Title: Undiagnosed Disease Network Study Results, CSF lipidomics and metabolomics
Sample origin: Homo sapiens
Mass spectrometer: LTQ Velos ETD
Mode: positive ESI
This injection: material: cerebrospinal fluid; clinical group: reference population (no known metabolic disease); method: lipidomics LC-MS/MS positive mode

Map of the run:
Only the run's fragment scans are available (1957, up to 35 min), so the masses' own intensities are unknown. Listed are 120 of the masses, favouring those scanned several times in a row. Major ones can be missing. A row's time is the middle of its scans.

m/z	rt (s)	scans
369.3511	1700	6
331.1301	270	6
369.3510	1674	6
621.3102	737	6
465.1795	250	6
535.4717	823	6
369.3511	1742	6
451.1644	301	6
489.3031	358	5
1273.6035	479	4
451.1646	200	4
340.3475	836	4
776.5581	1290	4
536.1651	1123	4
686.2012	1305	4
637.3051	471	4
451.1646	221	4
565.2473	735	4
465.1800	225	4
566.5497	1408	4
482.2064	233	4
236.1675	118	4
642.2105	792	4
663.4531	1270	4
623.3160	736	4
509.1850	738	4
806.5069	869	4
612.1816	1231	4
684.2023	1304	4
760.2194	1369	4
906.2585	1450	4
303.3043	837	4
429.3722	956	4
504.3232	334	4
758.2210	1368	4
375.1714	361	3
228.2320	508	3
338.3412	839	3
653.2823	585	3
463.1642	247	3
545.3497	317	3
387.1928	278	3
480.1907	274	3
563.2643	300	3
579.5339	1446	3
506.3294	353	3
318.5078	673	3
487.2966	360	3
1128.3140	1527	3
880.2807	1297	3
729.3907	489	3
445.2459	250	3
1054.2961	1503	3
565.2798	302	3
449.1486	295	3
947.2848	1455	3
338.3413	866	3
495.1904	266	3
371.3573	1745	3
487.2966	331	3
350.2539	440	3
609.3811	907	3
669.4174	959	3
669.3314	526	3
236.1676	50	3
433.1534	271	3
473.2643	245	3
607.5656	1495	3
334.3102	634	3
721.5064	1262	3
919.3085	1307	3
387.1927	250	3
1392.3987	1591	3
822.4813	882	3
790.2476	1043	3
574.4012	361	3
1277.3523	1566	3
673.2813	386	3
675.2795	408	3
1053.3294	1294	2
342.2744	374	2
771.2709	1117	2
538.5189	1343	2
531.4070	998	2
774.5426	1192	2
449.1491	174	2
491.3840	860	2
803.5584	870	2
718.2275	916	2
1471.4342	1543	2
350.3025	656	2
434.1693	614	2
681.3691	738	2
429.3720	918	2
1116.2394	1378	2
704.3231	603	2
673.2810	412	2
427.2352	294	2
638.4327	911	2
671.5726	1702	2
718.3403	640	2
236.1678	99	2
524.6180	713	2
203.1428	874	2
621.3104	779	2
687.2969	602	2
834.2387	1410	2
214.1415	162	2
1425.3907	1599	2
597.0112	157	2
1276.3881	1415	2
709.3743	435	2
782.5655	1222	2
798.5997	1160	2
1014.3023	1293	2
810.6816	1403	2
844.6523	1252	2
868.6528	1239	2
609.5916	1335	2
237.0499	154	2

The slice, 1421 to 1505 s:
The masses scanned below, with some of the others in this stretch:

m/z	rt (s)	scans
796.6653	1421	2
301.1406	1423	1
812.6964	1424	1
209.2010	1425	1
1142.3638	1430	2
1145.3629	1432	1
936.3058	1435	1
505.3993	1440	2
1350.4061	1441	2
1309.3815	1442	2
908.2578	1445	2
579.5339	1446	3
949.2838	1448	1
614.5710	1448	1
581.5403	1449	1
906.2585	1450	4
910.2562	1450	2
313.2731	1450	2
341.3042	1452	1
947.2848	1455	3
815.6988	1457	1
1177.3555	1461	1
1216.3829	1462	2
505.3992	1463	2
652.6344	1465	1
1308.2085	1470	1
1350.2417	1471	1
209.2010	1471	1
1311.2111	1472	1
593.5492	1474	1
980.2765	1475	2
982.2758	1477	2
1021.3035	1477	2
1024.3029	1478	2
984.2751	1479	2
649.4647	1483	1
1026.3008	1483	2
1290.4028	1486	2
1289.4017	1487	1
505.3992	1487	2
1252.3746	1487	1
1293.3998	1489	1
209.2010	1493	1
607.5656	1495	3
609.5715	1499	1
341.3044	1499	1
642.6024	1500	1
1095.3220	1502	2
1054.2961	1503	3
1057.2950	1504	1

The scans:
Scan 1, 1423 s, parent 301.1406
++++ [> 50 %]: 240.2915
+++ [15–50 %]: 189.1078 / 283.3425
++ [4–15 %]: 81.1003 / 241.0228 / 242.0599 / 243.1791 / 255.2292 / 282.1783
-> Tentative composition C16H22NaO4+. This scan alone may not settle the call.

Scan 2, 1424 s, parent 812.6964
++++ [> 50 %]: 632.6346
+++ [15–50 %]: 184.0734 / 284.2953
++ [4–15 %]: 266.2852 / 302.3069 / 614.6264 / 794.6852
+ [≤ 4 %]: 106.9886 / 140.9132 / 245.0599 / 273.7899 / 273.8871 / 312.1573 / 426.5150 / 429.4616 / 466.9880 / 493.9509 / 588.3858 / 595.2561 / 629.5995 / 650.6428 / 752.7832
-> Tentatively the lipid HexCer 42:1;O2 (C48H93NO8, [M+H]+).
Peaks:
m/z 794.6852 C48H92NO7+ loss of H2O
m/z 632.6346 C42H82NO2+
m/z 284.2953 C18H38NO+
m/z 266.2852 C18H36N+

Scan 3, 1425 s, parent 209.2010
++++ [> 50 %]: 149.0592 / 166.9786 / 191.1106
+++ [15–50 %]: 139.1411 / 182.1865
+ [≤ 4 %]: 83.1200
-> The ion is C13H25N2+. This scan alone may not settle the call. Some main peaks are unassigned, so the spectrum may be mixed.

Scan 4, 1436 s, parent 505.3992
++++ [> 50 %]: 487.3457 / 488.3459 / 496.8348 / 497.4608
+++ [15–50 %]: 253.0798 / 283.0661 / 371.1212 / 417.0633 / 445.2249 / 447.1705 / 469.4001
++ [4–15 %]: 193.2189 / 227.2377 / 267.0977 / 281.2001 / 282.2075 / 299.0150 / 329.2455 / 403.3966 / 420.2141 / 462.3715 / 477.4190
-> Tentative composition C30H53N2O4+. This scan alone may not settle the call. Some main peaks are unassigned, so the spectrum may be mixed.

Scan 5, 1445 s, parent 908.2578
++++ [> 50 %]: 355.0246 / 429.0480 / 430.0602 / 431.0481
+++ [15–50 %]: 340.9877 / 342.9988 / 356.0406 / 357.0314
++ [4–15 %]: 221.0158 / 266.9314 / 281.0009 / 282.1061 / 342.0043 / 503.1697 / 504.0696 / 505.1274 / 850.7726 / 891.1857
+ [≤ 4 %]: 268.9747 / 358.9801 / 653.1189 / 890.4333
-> Reads as siloxane background ion. This scan alone may not settle the call.

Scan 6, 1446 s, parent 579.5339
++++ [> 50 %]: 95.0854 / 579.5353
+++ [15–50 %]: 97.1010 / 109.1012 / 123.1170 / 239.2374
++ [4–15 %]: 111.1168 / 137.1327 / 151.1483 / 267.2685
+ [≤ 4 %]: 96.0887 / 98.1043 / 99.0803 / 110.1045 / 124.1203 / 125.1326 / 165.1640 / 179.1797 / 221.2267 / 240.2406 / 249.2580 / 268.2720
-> Tentative composition C37H71O4+.
Peaks:
m/z 579.5353 C37H71O4+ precursor
m/z 267.2685 C18H35O+
m/z 249.2580 C18H33+
m/z 239.2374 C16H31O+
m/z 221.2267 C16H29+
m/z 165.1640 C12H21+
m/z 151.1483 C11H19+
m/z 137.1327 C10H17+
m/z 125.1326 C9H17+
m/z 123.1170 C9H15+
m/z 111.1168 C8H15+
m/z 109.1012 C8H13+
m/z 97.1010 C7H13+
m/z 95.0854 C7H11+

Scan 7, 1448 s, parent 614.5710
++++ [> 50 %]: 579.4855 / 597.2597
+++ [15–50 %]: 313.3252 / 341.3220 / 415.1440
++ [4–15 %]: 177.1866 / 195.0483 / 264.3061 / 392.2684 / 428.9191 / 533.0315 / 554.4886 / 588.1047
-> Tentative composition C37H76NO5+. This scan alone may not settle the call.

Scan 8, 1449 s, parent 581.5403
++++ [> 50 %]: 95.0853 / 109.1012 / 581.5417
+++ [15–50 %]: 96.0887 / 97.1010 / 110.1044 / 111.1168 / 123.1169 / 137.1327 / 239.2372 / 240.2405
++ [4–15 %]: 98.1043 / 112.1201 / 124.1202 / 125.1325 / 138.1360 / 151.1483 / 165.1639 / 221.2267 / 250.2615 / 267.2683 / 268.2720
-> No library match. Formula candidates: C39H69N2O+, score 0.34. By mass alone: 165.1639 C12H21+, 151.1483 C11H19+, 137.1327 C10H17+, 125.1325 C9H17+, 123.1169 C9H15+, 111.1168 C8H15+, 109.1012 C8H13+, 97.1010 C7H13+, 95.0853 C7H11+.

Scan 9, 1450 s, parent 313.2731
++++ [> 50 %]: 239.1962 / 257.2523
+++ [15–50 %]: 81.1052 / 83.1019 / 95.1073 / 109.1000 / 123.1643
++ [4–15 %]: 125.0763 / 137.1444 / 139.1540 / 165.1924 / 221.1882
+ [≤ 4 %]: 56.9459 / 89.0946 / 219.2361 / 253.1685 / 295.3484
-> The ion is C19H37O3+. This scan alone may not settle the call. Some main peaks are unassigned, so the spectrum may be mixed.

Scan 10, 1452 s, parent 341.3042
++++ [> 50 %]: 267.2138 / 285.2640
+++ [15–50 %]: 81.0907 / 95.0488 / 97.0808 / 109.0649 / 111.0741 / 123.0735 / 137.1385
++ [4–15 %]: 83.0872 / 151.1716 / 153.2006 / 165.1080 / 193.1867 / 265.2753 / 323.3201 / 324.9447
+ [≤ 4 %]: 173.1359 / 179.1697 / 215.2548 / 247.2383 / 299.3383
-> Tentative composition C21H41O3+. This scan alone may not settle the call.

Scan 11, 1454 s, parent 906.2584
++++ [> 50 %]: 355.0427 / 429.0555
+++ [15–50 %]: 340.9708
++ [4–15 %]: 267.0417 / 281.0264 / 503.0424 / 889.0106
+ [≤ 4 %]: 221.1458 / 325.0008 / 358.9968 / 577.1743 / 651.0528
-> Reads as siloxane background ion. This scan alone may not settle the call.

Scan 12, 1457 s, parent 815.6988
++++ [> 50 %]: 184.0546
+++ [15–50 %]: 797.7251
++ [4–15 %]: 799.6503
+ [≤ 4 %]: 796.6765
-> Tentative composition C47H96N2O6P+. This scan alone may not settle the call. Some main peaks are unassigned, so the spectrum may be mixed.

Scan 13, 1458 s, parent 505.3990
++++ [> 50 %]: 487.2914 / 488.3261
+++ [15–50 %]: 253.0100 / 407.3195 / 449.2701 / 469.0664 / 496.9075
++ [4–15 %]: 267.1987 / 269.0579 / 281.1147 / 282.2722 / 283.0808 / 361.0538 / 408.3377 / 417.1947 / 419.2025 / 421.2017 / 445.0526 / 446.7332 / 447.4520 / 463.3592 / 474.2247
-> Tentative composition C30H53N2O4+. This scan alone may not settle the call.

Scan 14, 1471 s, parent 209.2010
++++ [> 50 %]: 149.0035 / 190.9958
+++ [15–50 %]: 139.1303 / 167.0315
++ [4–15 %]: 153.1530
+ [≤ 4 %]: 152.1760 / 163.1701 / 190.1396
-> Tentative composition C13H25N2+. This scan alone may not settle the call. Some main peaks are unassigned, so the spectrum may be mixed.

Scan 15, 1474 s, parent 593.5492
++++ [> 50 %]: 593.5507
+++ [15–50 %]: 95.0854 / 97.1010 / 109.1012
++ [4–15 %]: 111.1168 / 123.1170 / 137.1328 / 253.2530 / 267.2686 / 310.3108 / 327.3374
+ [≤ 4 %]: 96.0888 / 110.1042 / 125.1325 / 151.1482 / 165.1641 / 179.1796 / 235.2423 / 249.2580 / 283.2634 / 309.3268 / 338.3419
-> Tentative composition C38H73O4+.
Peaks:
m/z 593.5507 C38H73O4+ precursor
m/z 283.2634 C18H35O2+
m/z 267.2686 C18H35O+
m/z 253.2530 C17H33O+
m/z 249.2580 C18H33+
m/z 235.2423 C17H31+
m/z 179.1796 C13H23+
m/z 165.1641 C12H21+
m/z 151.1482 C11H19+
m/z 137.1328 C10H17+
m/z 125.1325 C9H17+
m/z 123.1170 C9H15+
m/z 111.1168 C8H15+
m/z 109.1012 C8H13+
m/z 97.1010 C7H13+
m/z 95.0854 C7H11+

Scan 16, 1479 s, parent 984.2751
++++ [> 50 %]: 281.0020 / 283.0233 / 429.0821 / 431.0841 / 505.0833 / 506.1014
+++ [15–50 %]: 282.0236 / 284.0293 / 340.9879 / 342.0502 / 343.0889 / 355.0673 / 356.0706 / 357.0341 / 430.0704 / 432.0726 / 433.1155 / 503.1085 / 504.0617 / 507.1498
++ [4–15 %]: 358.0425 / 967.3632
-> Reads as siloxane background ion. This scan alone may not settle the call.

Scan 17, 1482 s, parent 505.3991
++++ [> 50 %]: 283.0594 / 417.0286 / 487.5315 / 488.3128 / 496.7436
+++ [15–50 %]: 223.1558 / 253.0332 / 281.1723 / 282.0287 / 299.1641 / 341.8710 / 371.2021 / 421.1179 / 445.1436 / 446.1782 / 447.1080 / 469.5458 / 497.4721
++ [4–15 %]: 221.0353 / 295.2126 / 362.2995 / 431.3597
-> Tentative composition C30H53N2O4+. This scan alone may not settle the call. Some main peaks are unassigned, so the spectrum may be mixed.

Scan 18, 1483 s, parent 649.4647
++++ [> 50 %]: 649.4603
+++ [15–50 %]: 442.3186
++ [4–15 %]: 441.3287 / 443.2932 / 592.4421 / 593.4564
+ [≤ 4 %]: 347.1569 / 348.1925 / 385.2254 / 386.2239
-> Tentative composition C42H64O3P+. What was isolated is the M+2 isotope of that ion.

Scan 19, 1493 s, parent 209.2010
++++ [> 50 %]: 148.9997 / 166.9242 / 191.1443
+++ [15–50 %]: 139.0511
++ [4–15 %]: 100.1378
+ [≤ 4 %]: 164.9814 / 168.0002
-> The ion is C13H25N2+. This scan alone may not settle the call. Some main peaks are unassigned, so the spectrum may be mixed.

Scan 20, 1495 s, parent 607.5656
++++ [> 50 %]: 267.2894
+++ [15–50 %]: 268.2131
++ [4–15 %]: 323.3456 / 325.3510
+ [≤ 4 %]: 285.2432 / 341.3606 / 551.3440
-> Tentative composition C39H75O4+.

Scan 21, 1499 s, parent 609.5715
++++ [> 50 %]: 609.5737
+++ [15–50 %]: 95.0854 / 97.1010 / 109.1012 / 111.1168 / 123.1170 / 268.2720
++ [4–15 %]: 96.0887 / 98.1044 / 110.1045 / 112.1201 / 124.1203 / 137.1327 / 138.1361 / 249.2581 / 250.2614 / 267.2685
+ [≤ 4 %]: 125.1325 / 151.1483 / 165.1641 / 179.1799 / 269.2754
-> Tentative composition C39H75O4+. What was isolated is the M+2 isotope of that ion.

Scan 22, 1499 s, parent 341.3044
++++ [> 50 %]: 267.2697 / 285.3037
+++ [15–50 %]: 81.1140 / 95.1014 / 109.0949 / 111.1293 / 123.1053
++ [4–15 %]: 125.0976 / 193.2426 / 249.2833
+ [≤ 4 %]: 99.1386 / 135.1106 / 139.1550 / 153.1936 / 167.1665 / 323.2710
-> Tentative composition C21H41O3+. This scan alone may not settle the call. Some main peaks are unassigned, so the spectrum may be mixed.

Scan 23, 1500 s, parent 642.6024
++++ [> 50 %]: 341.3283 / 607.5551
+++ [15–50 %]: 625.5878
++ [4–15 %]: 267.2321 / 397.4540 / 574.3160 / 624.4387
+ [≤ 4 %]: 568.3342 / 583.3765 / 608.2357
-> Tentative composition C39H80NO5+.

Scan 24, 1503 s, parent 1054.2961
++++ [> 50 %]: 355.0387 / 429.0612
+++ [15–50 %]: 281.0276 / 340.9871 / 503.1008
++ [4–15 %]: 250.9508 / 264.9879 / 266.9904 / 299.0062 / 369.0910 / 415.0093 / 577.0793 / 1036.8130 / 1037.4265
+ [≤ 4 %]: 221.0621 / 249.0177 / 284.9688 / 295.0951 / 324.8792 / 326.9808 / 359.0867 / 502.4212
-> Reads as siloxane background ion. This scan alone may not settle the call.

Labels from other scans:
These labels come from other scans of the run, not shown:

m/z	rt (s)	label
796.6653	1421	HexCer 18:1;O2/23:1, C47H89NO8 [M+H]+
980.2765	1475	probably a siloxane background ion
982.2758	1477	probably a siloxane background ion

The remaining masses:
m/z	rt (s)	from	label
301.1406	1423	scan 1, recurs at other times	tentatively C16H22NaO4+ (perhaps background, or a peak's tail)
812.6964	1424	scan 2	tentatively HexCer 42:1;O2, C48H93NO8 [M+H]+
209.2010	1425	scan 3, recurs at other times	probably C13H25N2+ (the spectrum may be mixed) (perhaps background, or a peak's tail)
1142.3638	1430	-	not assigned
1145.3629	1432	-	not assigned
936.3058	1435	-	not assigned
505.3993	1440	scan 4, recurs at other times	tentatively C30H53N2O4+ (the spectrum may be mixed) (perhaps background, or a peak's tail)
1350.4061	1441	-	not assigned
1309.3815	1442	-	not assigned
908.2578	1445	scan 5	probably a siloxane background ion
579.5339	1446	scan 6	tentatively C37H71O4+
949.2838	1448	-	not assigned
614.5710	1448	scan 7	tentatively C37H76NO5+
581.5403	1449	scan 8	not assigned
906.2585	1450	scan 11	probably a siloxane background ion
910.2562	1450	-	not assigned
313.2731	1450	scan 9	probably C19H37O3+ (the spectrum may be mixed)
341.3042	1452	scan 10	tentatively C21H41O3+
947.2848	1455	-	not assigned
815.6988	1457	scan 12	tentatively C47H96N2O6P+ (the spectrum may be mixed)
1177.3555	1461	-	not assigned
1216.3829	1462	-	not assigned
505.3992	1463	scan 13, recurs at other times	tentatively C30H53N2O4+ (perhaps background, or a peak's tail)
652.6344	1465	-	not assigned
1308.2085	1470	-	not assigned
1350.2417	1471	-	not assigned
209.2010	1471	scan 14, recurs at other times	tentatively C13H25N2+ (the spectrum may be mixed) (perhaps background, or a peak's tail)
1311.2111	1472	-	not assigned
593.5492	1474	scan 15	tentatively C38H73O4+
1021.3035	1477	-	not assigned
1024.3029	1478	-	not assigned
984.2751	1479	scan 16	probably a siloxane background ion
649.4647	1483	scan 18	perhaps an isotope peak of C42H64O3P+
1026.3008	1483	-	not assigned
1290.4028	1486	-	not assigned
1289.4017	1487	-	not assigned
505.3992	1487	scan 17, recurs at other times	tentatively C30H53N2O4+ (the spectrum may be mixed) (perhaps background, or a peak's tail)
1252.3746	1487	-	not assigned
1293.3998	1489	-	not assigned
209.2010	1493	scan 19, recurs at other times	probably C13H25N2+ (the spectrum may be mixed) (perhaps background, or a peak's tail)
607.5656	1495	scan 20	tentatively C39H75O4+
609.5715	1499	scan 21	perhaps an isotope peak of C39H75O4+
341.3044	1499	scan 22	tentatively C21H41O3+ (the spectrum may be mixed)
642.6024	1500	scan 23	tentatively C39H80NO5+
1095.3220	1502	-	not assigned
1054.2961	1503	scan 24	probably a siloxane background ion
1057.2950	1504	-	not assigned